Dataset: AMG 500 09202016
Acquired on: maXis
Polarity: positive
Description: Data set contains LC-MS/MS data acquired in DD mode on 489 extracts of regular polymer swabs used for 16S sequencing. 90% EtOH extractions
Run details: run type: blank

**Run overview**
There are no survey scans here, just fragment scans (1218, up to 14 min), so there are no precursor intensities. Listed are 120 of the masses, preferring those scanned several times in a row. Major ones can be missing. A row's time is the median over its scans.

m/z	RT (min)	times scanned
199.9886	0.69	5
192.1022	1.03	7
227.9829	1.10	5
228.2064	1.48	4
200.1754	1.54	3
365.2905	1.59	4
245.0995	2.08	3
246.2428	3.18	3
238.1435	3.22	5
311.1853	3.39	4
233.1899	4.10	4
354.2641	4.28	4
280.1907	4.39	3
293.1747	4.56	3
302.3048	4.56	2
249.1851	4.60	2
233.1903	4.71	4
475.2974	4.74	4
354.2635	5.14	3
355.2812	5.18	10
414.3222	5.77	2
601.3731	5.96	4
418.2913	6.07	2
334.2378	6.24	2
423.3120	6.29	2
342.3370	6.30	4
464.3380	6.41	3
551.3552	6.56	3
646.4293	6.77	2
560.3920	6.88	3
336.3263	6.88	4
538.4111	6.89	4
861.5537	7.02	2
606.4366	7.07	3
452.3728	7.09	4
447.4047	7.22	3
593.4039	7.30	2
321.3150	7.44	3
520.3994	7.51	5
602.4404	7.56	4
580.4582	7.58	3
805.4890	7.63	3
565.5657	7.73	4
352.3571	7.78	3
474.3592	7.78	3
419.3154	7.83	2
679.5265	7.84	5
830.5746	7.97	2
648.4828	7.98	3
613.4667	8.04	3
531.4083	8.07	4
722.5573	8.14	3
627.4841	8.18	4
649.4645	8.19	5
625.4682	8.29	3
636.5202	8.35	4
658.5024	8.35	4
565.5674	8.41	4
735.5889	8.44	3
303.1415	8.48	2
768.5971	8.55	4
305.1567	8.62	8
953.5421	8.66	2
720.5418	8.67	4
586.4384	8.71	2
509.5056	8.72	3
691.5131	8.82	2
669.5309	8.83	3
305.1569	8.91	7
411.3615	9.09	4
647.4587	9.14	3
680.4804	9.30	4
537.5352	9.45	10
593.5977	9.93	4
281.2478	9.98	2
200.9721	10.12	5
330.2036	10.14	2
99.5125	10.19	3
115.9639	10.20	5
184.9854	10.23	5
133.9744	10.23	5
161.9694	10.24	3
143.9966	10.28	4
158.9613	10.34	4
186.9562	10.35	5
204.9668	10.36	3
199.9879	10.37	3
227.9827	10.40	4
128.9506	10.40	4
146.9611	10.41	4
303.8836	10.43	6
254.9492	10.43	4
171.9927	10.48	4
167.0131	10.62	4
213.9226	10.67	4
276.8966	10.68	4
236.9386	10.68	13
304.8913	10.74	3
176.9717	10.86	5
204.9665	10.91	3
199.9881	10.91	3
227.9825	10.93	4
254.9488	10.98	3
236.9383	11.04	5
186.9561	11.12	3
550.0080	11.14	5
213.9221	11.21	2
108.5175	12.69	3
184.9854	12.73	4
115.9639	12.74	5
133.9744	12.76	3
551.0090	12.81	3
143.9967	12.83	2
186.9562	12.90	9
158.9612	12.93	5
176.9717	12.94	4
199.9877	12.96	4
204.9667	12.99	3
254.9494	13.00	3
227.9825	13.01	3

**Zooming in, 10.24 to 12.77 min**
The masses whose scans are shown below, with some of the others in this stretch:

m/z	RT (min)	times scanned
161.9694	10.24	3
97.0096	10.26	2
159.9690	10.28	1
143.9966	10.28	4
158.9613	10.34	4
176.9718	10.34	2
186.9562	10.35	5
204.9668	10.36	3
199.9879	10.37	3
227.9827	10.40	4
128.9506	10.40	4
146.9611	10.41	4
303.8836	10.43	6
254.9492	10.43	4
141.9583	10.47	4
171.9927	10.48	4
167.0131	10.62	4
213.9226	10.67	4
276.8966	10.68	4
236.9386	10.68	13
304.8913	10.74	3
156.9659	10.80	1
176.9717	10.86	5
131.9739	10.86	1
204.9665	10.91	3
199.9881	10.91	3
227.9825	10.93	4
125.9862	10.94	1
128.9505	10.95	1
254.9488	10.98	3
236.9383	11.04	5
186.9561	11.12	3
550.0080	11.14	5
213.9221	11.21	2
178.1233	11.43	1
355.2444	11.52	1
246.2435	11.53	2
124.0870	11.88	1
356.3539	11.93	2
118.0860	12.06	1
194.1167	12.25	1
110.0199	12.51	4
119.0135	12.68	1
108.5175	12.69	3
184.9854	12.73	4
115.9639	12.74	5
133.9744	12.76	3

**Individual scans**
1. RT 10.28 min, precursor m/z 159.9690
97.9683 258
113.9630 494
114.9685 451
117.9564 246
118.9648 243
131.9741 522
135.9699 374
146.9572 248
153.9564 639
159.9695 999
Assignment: Tentative composition C4H2NO4S+. A better scan would help confirm this. Some main peaks are unassigned, so the spectrum may be mixed.

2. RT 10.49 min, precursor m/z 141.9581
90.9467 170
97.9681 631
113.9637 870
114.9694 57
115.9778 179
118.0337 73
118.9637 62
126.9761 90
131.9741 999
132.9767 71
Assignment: Reads as inorganic or metal-containing ion. (p = 0.80)

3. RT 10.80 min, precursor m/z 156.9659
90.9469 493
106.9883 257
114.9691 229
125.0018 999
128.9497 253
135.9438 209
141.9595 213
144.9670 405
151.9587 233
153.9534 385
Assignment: Reads as inorganic or metal-containing ion. A better scan would help confirm this. (p = 0.71)

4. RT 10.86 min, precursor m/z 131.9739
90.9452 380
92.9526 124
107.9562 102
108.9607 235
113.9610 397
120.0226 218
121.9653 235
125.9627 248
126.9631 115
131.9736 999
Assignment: Reads as inorganic or metal-containing ion. (p = 0.80)

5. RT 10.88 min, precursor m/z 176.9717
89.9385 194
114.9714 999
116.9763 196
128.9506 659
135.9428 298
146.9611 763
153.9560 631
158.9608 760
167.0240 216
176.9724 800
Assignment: Reads as inorganic or metal-containing ion. (p = 0.80)

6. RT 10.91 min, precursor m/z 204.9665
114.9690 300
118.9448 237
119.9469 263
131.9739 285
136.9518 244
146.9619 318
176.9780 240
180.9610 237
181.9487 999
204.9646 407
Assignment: Reads as inorganic or metal-containing ion. A better scan would help confirm this. (p = 0.78)

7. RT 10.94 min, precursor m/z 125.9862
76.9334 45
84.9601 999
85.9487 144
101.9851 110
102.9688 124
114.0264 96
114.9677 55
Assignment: Reads as inorganic or metal-containing ion. A better scan would help confirm this. (p = 0.64)

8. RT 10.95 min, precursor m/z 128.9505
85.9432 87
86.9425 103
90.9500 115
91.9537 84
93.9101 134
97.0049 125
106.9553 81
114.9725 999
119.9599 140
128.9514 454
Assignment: Likely iron adduct ion: FeC2H3NO2+. (p = 0.96)

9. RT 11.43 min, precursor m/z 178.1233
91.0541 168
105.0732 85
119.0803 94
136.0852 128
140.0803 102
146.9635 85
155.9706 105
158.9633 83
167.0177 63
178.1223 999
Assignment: Tentative composition C11H16NO+. A better scan would help confirm this.

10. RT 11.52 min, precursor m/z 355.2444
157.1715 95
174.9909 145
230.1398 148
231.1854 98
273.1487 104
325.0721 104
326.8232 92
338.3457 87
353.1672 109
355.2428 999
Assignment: Tentative composition C18H36NaO5+. This ion alone may not settle the call.

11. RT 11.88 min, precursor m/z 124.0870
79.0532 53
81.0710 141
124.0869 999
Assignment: The ion is C6H10N3+. A better scan would help confirm this.

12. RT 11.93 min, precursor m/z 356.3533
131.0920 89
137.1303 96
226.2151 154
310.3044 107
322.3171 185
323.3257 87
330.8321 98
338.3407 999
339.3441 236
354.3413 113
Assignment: The ion is C22H46NO2+. (p = 0.95).
Annotated peaks: m/z 338.3407 C22H44NO+ (loss of H2O) | m/z 226.2151 C14H28NO+ (loss of C8H18O)

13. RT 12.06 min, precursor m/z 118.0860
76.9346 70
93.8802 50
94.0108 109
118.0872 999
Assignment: The ion is C5H12NO2+.

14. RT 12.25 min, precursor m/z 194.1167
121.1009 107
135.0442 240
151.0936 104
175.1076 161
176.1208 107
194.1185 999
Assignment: Tentative composition C11H16NO2+.

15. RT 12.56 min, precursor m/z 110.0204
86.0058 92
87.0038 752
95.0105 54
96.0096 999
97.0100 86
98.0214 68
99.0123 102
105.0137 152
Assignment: Reads as inorganic or metal-containing ion. A better scan would help confirm this. (p = 0.90)

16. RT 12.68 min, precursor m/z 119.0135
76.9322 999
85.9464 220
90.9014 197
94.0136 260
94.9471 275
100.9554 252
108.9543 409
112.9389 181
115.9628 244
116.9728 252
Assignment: Reads as inorganic or metal-containing ion. A better scan would help confirm this. (p = 0.53)

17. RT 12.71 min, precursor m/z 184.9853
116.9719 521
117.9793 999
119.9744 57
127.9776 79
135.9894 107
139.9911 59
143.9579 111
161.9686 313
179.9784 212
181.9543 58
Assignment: Reads as inorganic or metal-containing ion. (p = 0.80)

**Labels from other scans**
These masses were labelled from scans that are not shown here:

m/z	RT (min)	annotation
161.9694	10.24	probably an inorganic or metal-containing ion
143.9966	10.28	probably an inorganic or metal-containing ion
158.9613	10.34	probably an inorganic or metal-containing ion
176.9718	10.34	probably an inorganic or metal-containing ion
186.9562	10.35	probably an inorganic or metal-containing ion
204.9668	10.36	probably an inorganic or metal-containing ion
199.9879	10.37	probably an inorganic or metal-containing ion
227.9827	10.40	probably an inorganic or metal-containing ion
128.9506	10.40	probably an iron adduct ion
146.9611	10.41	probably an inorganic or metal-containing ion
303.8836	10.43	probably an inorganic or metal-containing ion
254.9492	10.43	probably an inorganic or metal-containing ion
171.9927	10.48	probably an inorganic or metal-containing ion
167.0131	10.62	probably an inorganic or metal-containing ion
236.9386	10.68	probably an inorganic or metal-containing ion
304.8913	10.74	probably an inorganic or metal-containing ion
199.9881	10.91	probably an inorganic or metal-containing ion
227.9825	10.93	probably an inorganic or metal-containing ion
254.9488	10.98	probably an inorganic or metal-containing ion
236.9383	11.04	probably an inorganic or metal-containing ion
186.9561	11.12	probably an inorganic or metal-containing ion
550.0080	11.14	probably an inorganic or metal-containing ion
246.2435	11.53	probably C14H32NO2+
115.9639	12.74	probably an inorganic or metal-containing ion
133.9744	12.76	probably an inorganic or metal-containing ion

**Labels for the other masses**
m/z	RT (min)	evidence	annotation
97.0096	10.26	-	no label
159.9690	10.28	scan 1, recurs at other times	tentatively C4H2NO4S+ (the spectrum may be mixed) (perhaps background, or a peak's tail)
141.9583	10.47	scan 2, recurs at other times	probably an inorganic or metal-containing ion (perhaps background, or a peak's tail)
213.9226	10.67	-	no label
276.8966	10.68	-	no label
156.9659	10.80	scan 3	probably an inorganic or metal-containing ion
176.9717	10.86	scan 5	probably an inorganic or metal-containing ion
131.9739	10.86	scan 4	probably an inorganic or metal-containing ion
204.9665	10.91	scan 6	probably an inorganic or metal-containing ion
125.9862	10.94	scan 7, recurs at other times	probably an inorganic or metal-containing ion (perhaps background, or a peak's tail)
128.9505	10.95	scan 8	probably an iron adduct ion
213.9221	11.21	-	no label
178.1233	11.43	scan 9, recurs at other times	tentatively C11H16NO+ (perhaps background, or a peak's tail)
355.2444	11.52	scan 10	tentatively C18H36NaO5+
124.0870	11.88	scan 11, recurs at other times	probably C6H10N3+ (perhaps background, or a peak's tail)
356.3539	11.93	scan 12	C22H46NO2+
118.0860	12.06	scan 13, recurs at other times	probably C5H12NO2+ (perhaps background, or a peak's tail)
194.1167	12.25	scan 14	tentatively C11H16NO2+
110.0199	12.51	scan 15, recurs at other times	probably an inorganic or metal-containing ion (perhaps background, or a peak's tail)
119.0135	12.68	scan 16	probably an inorganic or metal-containing ion
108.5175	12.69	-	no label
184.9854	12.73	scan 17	probably an inorganic or metal-containing ion